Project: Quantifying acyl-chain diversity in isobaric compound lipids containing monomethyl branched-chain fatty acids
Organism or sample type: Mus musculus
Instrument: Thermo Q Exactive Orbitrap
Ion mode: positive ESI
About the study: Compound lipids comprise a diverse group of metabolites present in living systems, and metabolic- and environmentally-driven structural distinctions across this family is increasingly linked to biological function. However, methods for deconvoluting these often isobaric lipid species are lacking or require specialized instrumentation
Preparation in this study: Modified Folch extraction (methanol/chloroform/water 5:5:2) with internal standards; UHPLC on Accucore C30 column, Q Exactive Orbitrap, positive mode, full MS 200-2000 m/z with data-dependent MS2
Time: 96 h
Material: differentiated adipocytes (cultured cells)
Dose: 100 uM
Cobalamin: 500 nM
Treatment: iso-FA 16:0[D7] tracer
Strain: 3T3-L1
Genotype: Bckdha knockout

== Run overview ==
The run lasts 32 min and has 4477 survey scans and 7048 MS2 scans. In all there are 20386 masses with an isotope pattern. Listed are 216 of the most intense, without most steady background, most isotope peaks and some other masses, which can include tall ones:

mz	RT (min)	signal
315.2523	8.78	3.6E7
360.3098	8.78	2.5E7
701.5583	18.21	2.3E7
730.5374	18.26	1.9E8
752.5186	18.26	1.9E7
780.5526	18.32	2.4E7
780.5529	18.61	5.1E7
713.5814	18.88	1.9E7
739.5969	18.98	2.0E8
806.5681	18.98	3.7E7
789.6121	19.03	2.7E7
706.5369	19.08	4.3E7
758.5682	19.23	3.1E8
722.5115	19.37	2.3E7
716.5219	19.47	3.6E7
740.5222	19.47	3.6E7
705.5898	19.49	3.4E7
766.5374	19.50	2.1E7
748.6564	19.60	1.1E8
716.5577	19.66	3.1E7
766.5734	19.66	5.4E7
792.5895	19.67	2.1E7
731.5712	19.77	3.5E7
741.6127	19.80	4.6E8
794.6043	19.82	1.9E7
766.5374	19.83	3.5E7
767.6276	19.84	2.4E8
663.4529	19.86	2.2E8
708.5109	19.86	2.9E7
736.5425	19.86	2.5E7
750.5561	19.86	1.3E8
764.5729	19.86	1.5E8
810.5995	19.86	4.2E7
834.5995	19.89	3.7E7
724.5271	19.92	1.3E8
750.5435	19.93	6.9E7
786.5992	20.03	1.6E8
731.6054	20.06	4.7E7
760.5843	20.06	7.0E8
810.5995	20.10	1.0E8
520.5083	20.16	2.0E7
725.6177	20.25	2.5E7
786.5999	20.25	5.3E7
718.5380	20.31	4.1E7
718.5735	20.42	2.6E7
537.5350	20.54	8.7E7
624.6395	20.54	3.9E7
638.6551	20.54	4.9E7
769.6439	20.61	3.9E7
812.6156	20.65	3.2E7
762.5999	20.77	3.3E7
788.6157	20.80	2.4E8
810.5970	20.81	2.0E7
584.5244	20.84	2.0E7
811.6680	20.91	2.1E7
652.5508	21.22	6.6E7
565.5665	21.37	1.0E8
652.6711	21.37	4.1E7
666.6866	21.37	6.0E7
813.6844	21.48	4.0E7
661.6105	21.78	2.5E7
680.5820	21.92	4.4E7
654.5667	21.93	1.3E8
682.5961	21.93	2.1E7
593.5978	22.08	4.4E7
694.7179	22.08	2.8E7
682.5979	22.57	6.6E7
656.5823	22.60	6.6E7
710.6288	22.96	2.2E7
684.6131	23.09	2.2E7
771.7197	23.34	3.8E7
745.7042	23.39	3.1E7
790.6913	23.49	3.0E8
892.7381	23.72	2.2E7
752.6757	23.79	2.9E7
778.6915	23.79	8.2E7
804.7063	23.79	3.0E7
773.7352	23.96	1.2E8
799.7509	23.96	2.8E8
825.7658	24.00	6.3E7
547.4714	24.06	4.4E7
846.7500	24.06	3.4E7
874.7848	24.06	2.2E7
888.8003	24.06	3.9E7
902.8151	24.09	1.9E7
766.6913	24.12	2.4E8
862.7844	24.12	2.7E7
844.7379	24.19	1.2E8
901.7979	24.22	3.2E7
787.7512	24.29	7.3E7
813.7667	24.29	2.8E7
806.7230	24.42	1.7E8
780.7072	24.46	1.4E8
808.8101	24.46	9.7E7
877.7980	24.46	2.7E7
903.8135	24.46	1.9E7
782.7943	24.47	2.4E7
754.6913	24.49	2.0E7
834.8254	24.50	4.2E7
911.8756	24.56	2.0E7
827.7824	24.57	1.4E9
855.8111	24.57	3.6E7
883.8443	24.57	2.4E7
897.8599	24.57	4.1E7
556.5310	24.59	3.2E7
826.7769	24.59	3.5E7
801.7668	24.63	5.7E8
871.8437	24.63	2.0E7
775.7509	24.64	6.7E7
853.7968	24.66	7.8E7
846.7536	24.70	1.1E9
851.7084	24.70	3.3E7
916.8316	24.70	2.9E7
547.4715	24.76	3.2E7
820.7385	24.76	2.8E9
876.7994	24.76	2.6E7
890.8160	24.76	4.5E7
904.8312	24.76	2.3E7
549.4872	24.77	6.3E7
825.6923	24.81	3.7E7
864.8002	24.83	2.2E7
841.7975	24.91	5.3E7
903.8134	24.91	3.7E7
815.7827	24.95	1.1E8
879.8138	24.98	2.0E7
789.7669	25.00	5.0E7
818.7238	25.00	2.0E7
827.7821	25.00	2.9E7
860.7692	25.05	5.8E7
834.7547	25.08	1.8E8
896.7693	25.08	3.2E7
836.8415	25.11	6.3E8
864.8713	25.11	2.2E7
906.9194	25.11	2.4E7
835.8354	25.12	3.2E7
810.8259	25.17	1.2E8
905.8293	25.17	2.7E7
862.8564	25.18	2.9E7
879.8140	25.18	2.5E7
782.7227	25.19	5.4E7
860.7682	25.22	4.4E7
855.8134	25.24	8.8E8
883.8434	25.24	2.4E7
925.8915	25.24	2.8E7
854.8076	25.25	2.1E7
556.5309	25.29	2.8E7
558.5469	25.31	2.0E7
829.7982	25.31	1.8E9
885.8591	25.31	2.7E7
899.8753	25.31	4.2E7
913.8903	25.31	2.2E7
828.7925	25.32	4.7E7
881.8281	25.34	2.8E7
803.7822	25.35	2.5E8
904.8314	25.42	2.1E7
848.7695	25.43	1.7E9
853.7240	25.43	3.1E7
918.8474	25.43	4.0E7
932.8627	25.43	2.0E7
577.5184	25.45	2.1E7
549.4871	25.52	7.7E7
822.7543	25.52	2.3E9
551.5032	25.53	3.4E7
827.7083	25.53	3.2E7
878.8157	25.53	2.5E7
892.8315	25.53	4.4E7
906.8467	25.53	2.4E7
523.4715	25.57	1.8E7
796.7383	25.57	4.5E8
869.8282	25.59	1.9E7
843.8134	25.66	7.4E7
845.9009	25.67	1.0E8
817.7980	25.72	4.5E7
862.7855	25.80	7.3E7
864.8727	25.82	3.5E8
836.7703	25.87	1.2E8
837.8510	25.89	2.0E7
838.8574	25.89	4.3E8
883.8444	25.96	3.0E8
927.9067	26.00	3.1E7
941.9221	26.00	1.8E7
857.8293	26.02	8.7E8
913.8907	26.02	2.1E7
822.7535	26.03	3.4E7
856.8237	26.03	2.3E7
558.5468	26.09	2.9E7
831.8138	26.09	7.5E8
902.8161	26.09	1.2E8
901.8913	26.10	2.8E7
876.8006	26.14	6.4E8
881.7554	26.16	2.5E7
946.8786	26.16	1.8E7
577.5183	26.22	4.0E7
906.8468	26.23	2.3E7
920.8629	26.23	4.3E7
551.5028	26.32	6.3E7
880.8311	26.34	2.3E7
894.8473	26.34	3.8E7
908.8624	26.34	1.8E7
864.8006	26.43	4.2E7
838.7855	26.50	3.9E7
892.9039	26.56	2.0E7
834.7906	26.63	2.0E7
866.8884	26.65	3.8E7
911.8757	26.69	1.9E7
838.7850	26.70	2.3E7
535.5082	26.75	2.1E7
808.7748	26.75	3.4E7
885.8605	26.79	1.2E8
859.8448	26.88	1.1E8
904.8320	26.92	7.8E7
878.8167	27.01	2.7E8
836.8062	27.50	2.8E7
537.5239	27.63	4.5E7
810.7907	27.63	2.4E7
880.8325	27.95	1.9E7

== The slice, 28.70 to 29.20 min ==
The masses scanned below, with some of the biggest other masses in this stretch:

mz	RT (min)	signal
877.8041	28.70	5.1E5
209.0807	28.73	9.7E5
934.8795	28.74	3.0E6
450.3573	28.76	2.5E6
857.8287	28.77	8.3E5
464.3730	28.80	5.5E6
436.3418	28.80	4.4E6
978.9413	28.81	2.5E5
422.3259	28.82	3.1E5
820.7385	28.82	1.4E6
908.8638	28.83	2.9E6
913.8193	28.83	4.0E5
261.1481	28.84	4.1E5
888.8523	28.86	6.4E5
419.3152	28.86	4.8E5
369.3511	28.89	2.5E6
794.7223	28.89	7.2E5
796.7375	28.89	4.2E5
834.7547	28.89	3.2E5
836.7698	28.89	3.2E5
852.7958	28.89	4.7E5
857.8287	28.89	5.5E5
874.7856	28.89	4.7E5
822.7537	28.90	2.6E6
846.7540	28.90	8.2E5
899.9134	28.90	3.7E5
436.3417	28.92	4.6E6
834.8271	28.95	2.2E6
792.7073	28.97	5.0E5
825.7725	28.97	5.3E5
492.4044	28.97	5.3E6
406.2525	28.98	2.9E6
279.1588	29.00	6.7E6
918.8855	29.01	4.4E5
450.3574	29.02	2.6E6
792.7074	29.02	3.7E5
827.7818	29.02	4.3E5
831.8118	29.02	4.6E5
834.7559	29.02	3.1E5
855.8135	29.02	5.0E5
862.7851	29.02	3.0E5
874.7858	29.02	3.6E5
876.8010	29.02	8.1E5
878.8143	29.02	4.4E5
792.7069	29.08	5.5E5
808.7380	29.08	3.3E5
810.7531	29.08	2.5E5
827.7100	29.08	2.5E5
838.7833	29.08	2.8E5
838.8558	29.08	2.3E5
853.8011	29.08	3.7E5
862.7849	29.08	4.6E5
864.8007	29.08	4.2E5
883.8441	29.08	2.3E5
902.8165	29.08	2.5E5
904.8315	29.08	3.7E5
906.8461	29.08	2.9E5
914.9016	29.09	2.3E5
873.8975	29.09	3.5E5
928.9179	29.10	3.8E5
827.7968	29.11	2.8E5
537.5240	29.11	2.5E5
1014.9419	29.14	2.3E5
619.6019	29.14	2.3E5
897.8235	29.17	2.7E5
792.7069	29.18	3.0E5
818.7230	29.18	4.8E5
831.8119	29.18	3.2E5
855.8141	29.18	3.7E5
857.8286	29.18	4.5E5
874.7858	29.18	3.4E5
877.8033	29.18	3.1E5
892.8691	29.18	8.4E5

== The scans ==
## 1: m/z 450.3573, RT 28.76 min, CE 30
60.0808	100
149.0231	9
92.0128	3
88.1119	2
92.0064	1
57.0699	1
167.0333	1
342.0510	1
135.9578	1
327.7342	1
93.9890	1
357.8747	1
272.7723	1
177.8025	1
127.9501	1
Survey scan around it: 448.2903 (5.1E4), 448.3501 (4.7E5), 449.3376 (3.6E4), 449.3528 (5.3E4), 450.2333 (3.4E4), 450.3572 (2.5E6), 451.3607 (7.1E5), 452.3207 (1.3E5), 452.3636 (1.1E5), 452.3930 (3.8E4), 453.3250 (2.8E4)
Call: Ion formula C27H48NO4+; adduct and structure open.
Assigned peaks:
- 60.0808 C3H10N+
- 149.0231 C8H5O3+

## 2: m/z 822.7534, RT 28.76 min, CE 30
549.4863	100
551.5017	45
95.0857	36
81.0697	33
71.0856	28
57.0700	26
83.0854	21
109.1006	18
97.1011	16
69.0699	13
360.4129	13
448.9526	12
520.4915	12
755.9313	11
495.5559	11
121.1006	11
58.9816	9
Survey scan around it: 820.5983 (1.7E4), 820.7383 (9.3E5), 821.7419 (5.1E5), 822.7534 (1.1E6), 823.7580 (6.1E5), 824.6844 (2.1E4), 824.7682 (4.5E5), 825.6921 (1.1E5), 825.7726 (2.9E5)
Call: [M+NH4]+ of TG 48:1, C51H96O6 (rule-based lipid annotation). Only the total of carbons and double bonds is known.
Assigned peaks:
- 57.0700 C4H9+
- 69.0699 C5H9+
- 71.0856 C5H11+
- 81.0697 C6H9+
- 83.0854 C6H11+
- 95.0857 C7H11+
- 97.1011 C7H13+
- 109.1006 C8H13+
- 121.1006 C9H13+
- 549.4863 C35H65O4+
- 551.5017 C35H67O4+

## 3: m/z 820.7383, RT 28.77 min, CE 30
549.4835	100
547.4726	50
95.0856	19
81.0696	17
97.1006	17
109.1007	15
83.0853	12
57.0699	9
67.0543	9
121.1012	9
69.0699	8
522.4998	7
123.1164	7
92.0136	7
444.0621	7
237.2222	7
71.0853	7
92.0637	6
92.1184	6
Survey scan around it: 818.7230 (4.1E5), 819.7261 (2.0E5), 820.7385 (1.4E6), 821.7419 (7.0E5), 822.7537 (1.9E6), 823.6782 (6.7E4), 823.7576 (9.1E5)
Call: Lipid: TG 48:2 (C51H94O6, [M+NH4]+).
Assigned peaks:
- 57.0699 C4H9+
- 67.0543 C5H7+
- 69.0699 C5H9+
- 71.0853 C5H11+
- 81.0696 C6H9+
- 83.0853 C6H11+
- 95.0856 C7H11+
- 97.1006 C7H13+
- 109.1007 C8H13+
- 121.1012 C9H13+
- 123.1164 C9H15+
- 547.4726 C35H63O4+

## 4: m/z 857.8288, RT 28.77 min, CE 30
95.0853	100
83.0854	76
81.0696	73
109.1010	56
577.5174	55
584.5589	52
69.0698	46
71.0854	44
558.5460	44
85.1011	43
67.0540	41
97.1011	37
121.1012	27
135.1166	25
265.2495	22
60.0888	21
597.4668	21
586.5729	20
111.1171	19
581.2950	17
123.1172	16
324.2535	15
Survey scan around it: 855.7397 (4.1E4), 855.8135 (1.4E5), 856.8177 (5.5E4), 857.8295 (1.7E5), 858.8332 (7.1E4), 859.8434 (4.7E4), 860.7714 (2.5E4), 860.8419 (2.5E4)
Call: Fragments with one fitting formula: 135.1166 C10H15+, 123.1172 C9H15+, 121.1012 C9H13+, 111.1171 C8H15+, 109.1010 C8H13+, 97.1011 C7H13+, 95.0853 C7H11+, 85.1011 C6H13+, 83.0854 C6H11+, 81.0696 C6H9+, 71.0854 C5H11+, 69.0698 C5H9+, 67.0540 C5H7+.

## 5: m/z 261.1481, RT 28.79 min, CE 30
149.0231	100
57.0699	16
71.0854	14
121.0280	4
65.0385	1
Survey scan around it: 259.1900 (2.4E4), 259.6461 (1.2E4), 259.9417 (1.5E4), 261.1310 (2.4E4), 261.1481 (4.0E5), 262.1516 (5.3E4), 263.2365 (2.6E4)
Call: Ion formula C16H21O3+; adduct and structure open.
Assigned peaks:
- 57.0699 C4H9+
- 71.0854 C5H11+ (loss of C11H10O3)
- 149.0231 C8H5O3+ (loss of C8H16)

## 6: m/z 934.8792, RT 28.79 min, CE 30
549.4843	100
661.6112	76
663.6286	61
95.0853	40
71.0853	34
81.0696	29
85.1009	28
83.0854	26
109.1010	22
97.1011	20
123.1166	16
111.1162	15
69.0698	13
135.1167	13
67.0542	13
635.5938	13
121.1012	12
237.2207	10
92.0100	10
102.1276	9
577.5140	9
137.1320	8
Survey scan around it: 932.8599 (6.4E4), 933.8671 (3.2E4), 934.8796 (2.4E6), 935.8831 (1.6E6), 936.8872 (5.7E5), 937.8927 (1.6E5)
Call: triacylglycerol; TG 56:1; C59H112O6; [M+NH4]+.
Assigned peaks:
- 67.0542 C5H7+
- 69.0698 C5H9+
- 71.0853 C5H11+
- 81.0696 C6H9+
- 83.0854 C6H11+
- 85.1009 C6H13+
- 95.0853 C7H11+
- 97.1011 C7H13+
- 102.1276 C6H16N+
- 109.1010 C8H13+
- 111.1162 C8H15+
- 121.1012 C9H13+
- 123.1166 C9H15+
- 135.1167 C10H15+
- 137.1320 C10H17+
- 237.2207 C16H29O+
- 549.4843 C35H65O4+
- 635.5938 C41H79O4+
- 661.6112 C43H81O4+
- 663.6286 C43H83O4+

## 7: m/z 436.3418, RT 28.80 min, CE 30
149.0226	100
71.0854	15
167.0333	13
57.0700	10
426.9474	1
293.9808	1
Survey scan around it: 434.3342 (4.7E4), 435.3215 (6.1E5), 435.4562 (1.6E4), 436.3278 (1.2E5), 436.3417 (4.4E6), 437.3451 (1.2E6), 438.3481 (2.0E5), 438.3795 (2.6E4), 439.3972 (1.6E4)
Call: C26H46NO4+; most likely C26H42O4 as [M+NH4]+. No structure assigned. Likely class: Benzene and substituted derivatives.
Ranked candidates for C26H42O4 [M+NH4]+:
- Dinonyl phthalate, CCCCCCCCCOC(=O)c1ccccc1C(=O)OCCCCCCCCC (11%)
- Octyl decyl phthalate, CCCCCCCCCCOC(=O)c1ccccc1C(=O)OCCCCCCCC (5%)
- 1-O-heptyl 2-O-undecyl benzene-1,2-dicarboxylate, CCCCCCCCCCCOC(=O)c1ccccc1C(=O)OCCCCCCC (4%)
- bis(2-ethylheptyl) benzene-1,2-dicarboxylate, CCCCCC(CC)COC(=O)c1ccccc1C(=O)OCC(CC)CCCCC (3%)
- none of these (77%)
Assigned peaks:
- 57.0700 C4H9+
- 71.0854 C5H11+
- 149.0226 C8H5O3+
- 167.0333 C8H7O4+

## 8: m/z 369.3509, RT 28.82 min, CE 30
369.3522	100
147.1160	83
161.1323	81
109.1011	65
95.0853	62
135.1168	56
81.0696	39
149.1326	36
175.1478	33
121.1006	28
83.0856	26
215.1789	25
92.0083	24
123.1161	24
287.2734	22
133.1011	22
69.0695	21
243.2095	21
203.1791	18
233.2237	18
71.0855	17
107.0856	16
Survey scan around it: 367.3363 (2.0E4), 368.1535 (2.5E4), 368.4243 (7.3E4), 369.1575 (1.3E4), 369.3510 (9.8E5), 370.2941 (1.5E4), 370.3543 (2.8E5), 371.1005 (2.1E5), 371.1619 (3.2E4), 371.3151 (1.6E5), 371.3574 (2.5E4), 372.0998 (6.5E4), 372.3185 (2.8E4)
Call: Ion formula C27H45+; adduct and structure open. Likely class: Steroids and steroid derivatives.
Assigned peaks:
- 69.0695 C5H9+
- 71.0855 C5H11+
- 81.0696 C6H9+
- 83.0856 C6H11+
- 95.0853 C7H11+
- 107.0856 C8H11+
- 109.1011 C8H13+
- 121.1006 C9H13+
- 123.1161 C9H15+
- 133.1011 C10H13+
- 135.1168 C10H15+
- 147.1160 C11H15+
- 149.1326 C11H17+
- 161.1323 C12H17+
- 175.1478 C13H19+ (loss of C14H26)
- 203.1791 C15H23+ (loss of C12H22)
- 215.1789 C16H23+ (loss of C11H22)
- 243.2095 C18H27+ (loss of C9H18)
- 287.2734 C21H35+ (loss of C6H10)
- 369.3522 precursor

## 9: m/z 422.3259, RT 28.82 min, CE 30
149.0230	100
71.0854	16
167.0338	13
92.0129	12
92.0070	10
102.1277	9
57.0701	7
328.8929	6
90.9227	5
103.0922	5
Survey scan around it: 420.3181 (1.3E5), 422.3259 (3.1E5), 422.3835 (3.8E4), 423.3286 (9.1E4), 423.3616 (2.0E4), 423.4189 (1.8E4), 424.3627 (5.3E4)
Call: C25H44NO4+; most likely C25H40O4 as [M+NH4]+. No structure assigned.
Assigned peaks:
- 57.0701 C4H9+
- 71.0854 C5H11+
- 149.0230 C8H5O3+
- 167.0338 C8H7O4+

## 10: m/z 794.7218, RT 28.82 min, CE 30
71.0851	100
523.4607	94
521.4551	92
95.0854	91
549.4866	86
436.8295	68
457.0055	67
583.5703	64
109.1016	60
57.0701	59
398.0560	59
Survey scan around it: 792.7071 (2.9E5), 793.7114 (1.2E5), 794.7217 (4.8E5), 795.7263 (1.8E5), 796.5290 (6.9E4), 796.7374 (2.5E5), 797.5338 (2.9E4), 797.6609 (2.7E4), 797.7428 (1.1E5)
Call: C49H96NO6+; most likely C49H92O6 as [M+NH4]+. No structure assigned.
Assigned peaks:
- 57.0701 C4H9+
- 71.0851 C5H11+
- 95.0854 C7H11+
- 109.1016 C8H13+
- 521.4551 C33H61O4+
- 549.4866 C35H65O4+

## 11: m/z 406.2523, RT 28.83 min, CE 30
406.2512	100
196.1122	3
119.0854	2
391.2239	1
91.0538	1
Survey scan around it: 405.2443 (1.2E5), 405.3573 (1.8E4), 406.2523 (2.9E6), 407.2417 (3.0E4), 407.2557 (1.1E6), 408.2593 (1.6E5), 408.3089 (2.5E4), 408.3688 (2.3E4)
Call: [M+H]+ of C30H31N, probably diAMS, CC(C)(c1ccccc1)c1ccc(Nc2ccc(C(C)(C)c3ccccc3)cc2)cc1.
Ranked candidates for C30H31N [M+H]+:
- diAMS, CC(C)(c1ccccc1)c1ccc(Nc2ccc(C(C)(C)c3ccccc3)cc2)cc1 (85%)
- none of these (15%)
Assigned peaks:
- 91.0538 C7H7+
- 119.0854 C9H11+ (*C(C)(C)c1ccccc1)
- 196.1122 C14H14N+
- 406.2512 precursor

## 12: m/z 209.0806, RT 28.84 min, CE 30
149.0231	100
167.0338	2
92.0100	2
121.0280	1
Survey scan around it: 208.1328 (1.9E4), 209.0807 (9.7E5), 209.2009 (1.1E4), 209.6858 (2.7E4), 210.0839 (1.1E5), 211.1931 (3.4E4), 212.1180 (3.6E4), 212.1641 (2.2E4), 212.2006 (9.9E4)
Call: C11H13O4+; most likely C11H12O4 as [M+H]+. No structure assigned. Likely class: Benzene and substituted derivatives.
Ranked candidates for C11H12O4 [M+H]+:
- 2-propoxycarbonylbenzoic acid, CCCOC(=O)c1ccccc1C(=O)O (27%)
- none of these (73%)
Assigned peaks:
- 149.0231 C8H5O3+ (loss of C3H8O)

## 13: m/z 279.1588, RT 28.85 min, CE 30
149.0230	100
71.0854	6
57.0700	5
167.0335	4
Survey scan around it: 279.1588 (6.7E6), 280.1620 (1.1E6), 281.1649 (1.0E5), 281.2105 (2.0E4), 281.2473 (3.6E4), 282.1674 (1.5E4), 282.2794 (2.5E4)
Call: Tentatively MEHP, CCCCC(CC)COC(=O)c1ccccc1C(=O)O (C16H22O4, [M+H]+). Likely class: Benzene and substituted derivatives.
Ranked candidates for C16H22O4 [M+H]+:
- MEHP, CCCCC(CC)COC(=O)c1ccccc1C(=O)O (67%)
- Octyl hydrogen phthalate, CCCCCCCCOC(=O)c1ccccc1C(=O)O (4%)
- none of these (29%)
Assigned peaks:
- 57.0700 C4H9+
- 71.0854 C5H11+
- 149.0230 C8H5O3+ (loss of C8H18O)
- 167.0335 C8H7O4+ (loss of C8H16)

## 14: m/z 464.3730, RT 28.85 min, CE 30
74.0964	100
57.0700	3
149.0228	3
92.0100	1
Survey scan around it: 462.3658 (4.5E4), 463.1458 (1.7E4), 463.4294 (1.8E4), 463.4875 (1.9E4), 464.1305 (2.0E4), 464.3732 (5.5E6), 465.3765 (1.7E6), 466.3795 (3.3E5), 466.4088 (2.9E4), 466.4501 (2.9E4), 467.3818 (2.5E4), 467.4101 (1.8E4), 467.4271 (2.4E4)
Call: Ion formula probably C28H50NO4+.
Assigned peaks:
- 74.0964 C4H12N+

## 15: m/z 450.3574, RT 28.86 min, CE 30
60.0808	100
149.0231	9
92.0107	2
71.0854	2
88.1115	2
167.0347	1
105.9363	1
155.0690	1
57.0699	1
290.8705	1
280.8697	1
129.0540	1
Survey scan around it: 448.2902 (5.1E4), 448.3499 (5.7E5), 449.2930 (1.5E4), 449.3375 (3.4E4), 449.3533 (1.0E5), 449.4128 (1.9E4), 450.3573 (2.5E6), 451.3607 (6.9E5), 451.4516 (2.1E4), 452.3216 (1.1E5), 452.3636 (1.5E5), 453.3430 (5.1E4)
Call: Ion formula C27H48NO4+; adduct and structure open.
Assigned peaks:
- 60.0808 C3H10N+
- 149.0231 C8H5O3+

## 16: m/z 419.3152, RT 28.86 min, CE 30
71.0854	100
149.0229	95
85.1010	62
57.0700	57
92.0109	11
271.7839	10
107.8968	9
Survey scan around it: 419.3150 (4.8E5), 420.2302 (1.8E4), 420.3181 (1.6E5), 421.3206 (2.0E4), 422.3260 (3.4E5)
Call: C26H43O4+; most likely C26H42O4 as [M+H]+. No structure assigned. Likely class: Benzene and substituted derivatives.
Assigned peaks:
- 57.0700 C4H9+
- 71.0854 C5H11+
- 85.1010 C6H13+
- 149.0229 C8H5O3+

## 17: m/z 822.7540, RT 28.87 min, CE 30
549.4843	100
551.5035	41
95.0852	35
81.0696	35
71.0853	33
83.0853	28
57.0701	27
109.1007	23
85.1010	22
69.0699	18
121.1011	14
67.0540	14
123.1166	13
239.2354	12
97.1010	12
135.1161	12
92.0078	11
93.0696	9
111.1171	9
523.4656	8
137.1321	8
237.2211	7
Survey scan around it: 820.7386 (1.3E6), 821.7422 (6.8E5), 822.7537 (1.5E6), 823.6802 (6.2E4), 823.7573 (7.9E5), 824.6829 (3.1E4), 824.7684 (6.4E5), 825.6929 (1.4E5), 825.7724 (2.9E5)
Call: Level 3: TG 48:1 | C51H96O6 | [M+NH4]+.
Assigned peaks:
- 57.0701 C4H9+
- 67.0540 C5H7+
- 69.0699 C5H9+
- 71.0853 C5H11+
- 81.0696 C6H9+
- 83.0853 C6H11+
- 85.1010 C6H13+
- 93.0696 C7H9+
- 95.0852 C7H11+
- 97.1010 C7H13+
- 109.1007 C8H13+
- 111.1171 C8H15+
- 121.1011 C9H13+
- 123.1166 C9H15+
- 135.1161 C10H15+
- 137.1321 C10H17+
- 237.2211 C16H29O+
- 239.2354 C16H31O+
- 549.4843 C35H65O4+
- 551.5035 C35H67O4+

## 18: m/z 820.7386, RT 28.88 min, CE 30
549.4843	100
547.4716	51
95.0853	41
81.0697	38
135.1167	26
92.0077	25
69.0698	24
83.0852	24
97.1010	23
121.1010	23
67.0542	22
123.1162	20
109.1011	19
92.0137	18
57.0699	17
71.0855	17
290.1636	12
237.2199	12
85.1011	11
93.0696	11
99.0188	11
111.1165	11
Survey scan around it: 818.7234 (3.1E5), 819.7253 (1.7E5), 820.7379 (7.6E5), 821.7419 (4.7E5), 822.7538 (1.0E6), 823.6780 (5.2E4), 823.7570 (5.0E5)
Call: Lipid: TG 48:2 (C51H94O6, [M+NH4]+).
Assigned peaks:
- 57.0699 C4H9+
- 67.0542 C5H7+
- 69.0698 C5H9+
- 71.0855 C5H11+
- 81.0697 C6H9+
- 83.0852 C6H11+
- 85.1011 C6H13+
- 93.0696 C7H9+
- 95.0853 C7H11+
- 97.1010 C7H13+
- 109.1011 C8H13+
- 111.1165 C8H15+
- 121.1010 C9H13+
- 123.1162 C9H15+
- 135.1167 C10H15+
- 237.2199 C16H29O+
- 547.4716 C35H63O4+
- 549.4843 C35H65O4+

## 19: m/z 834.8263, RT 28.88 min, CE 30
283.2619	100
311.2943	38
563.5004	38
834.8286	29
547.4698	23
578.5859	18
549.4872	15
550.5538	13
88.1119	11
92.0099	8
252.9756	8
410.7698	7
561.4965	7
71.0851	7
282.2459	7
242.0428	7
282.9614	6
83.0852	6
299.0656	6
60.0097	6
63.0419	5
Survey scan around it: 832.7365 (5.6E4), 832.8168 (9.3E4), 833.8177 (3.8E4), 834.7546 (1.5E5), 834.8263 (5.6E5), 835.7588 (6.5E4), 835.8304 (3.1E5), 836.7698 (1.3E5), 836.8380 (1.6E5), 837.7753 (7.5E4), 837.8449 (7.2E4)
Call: Ion formula probably C54H108NO4+. This scan alone may not settle the call.
Assigned peaks:
- 71.0851 C5H11+
- 83.0852 C6H11+
- 88.1119 C5H14N+
- 283.2619 C18H35O2+
- 311.2943 C20H39O2+
- 550.5538 C36H72NO2+
- 578.5859 C38H76NO2+
- 834.8286 precursor

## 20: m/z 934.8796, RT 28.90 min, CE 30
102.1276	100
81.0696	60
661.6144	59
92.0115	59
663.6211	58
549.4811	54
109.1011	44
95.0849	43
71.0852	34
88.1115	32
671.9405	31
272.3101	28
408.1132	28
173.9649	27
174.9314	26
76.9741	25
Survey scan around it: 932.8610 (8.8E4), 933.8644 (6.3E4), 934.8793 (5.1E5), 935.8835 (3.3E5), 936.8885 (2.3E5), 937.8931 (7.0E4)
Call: Ion formula C59H116NO6+; adduct and structure open.

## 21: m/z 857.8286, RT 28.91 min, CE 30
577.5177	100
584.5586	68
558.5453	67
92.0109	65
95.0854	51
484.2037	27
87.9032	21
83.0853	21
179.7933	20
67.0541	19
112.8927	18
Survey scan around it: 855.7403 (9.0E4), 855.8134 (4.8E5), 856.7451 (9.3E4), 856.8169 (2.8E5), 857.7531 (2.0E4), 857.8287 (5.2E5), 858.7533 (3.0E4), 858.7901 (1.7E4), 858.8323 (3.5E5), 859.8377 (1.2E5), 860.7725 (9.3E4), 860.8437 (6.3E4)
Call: Fragments with one fitting formula: 95.0854 C7H11+, 83.0853 C6H11+, 67.0541 C5H7+.

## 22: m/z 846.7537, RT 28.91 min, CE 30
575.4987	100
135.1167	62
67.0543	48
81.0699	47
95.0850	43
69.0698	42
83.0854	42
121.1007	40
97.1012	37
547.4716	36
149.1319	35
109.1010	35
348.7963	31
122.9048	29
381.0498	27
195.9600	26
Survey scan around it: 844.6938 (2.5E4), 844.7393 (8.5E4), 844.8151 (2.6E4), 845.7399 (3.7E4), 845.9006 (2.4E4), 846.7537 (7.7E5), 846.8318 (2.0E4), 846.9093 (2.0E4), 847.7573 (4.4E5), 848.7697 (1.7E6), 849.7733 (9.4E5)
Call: Ion formula C53H100NO6+; adduct and structure open.
Assigned peaks:
- 67.0543 C5H7+
- 69.0698 C5H9+
- 81.0699 C6H9+
- 83.0854 C6H11+
- 95.0850 C7H11+
- 97.1012 C7H13+
- 109.1010 C8H13+
- 121.1007 C9H13+
- 135.1167 C10H15+
- 149.1319 C11H17+
- 547.4716 C35H63O4+

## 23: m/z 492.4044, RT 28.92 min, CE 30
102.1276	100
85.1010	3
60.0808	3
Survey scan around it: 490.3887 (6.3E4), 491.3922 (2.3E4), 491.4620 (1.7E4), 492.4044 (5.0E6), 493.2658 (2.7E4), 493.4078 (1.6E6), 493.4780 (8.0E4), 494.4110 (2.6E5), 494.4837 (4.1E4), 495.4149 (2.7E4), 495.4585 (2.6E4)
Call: Ion formula probably C30H54NO4+.

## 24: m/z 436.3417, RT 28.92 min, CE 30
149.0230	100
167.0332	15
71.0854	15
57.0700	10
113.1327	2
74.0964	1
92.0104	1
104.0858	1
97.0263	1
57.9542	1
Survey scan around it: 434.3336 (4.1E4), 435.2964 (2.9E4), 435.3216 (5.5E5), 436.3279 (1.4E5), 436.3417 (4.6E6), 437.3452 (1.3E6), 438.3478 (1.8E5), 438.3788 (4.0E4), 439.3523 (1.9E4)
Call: C26H46NO4+; most likely C26H42O4 as [M+NH4]+. No structure assigned. Likely class: Benzene and substituted derivatives.
Ranked candidates for C26H42O4 [M+NH4]+:
- Dinonyl phthalate, CCCCCCCCCOC(=O)c1ccccc1C(=O)OCCCCCCCCC (11%)
- Octyl decyl phthalate, CCCCCCCCCCOC(=O)c1ccccc1C(=O)OCCCCCCCC (5%)
- 1-O-heptyl 2-O-undecyl benzene-1,2-dicarboxylate, CCCCCCCCCCCOC(=O)c1ccccc1C(=O)OCCCCCCC (4%)
- bis(2-ethylheptyl) benzene-1,2-dicarboxylate, CCCCCC(CC)COC(=O)c1ccccc1C(=O)OCC(CC)CCCCC (3%)
- none of these (77%)
Assigned peaks:
- 57.0700 C4H9+
- 71.0854 C5H11+
- 149.0230 C8H5O3+
- 167.0332 C8H7O4+

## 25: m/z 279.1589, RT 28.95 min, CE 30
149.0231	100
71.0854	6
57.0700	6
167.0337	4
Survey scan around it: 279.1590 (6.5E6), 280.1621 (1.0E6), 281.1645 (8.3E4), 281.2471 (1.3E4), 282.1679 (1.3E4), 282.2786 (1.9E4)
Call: Tentatively MEHP, CCCCC(CC)COC(=O)c1ccccc1C(=O)O (C16H22O4, [M+H]+).
Ranked candidates for C16H22O4 [M+H]+:
- MEHP, CCCCC(CC)COC(=O)c1ccccc1C(=O)O (67%)
- Octyl hydrogen phthalate, CCCCCCCCOC(=O)c1ccccc1C(=O)O (4%)
- none of these (29%)
Assigned peaks:
- 57.0700 C4H9+
- 71.0854 C5H11+
- 149.0231 C8H5O3+ (loss of C8H18O)

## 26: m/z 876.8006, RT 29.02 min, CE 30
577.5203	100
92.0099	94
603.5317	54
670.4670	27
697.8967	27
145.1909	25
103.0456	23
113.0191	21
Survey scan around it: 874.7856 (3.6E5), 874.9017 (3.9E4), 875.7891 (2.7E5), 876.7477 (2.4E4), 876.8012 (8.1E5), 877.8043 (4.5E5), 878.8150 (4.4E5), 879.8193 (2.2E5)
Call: [M+NH4]+ of TG 52:2, C55H102O6 (rule-based lipid annotation).
Assigned peaks:
- 603.5317 C39H71O4+

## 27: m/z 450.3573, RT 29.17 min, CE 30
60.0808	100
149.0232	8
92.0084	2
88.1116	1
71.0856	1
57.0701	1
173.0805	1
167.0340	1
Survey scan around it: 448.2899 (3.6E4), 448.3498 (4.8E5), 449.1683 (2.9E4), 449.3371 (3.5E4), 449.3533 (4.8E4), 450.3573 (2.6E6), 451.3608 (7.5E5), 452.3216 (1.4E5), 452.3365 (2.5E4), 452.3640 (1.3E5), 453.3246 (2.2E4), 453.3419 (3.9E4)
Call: Ion formula C27H48NO4+; adduct and structure open.
Assigned peaks:
- 60.0808 C3H10N+
- 149.0232 C8H5O3+

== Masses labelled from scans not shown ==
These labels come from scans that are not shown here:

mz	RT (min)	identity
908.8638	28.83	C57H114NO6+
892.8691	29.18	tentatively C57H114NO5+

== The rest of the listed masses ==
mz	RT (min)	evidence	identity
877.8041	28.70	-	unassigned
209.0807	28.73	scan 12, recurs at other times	probably C11H12O4 [M+H]+ (perhaps background, or a peak's tail)
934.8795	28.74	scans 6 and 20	TG 56:1, C59H112O6 [M+NH4]+
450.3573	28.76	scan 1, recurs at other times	C27H48NO4+ (perhaps background, or a peak's tail)
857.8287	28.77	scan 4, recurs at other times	unassigned (perhaps background, or a peak's tail)
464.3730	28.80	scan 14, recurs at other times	tentatively C28H50NO4+ (perhaps background, or a peak's tail)
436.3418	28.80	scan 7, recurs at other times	probably C26H42O4 [M+NH4]+ (perhaps background, or a peak's tail)
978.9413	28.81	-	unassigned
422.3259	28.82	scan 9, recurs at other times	probably C25H40O4 [M+NH4]+ (perhaps background, or a peak's tail)
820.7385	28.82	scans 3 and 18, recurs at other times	TG 48:2, C51H94O6 [M+NH4]+ (perhaps background, or a peak's tail)
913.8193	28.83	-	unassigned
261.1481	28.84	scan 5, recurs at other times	C16H21O3+ (perhaps background, or a peak's tail)
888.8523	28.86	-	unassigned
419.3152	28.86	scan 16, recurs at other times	probably C26H42O4 [M+H]+ (perhaps background, or a peak's tail)
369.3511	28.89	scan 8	C27H45+
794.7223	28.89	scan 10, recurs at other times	probably C49H92O6 [M+NH4]+ (perhaps background, or a peak's tail)
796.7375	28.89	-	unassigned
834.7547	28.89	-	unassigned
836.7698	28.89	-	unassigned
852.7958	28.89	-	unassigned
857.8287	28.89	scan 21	unassigned
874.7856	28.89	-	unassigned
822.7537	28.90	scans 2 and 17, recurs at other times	TG 48:1, C51H96O6 [M+NH4]+ (perhaps background, or a peak's tail)
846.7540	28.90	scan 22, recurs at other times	C53H100NO6+ (perhaps background, or a peak's tail)
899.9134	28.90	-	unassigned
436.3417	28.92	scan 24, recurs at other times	probably C26H42O4 [M+NH4]+ (perhaps background, or a peak's tail)
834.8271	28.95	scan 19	tentatively C54H108NO4+
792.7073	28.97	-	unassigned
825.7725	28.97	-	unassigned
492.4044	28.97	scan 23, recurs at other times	tentatively C30H54NO4+ (perhaps background, or a peak's tail)
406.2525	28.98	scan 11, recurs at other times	likely diAMS, C30H31N [M+H]+, usually a lab contaminant (perhaps background, or a peak's tail)
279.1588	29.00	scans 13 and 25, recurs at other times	tentatively MEHP, C16H22O4 [M+H]+, usually a lab contaminant (perhaps background, or a peak's tail)
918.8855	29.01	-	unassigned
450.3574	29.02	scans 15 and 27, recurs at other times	C27H48NO4+ (perhaps background, or a peak's tail)
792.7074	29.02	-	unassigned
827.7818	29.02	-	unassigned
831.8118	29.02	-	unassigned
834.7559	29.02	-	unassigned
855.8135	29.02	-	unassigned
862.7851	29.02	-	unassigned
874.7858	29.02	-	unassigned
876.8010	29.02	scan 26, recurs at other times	TG 52:2, C55H102O6 [M+NH4]+ (perhaps background, or a peak's tail)
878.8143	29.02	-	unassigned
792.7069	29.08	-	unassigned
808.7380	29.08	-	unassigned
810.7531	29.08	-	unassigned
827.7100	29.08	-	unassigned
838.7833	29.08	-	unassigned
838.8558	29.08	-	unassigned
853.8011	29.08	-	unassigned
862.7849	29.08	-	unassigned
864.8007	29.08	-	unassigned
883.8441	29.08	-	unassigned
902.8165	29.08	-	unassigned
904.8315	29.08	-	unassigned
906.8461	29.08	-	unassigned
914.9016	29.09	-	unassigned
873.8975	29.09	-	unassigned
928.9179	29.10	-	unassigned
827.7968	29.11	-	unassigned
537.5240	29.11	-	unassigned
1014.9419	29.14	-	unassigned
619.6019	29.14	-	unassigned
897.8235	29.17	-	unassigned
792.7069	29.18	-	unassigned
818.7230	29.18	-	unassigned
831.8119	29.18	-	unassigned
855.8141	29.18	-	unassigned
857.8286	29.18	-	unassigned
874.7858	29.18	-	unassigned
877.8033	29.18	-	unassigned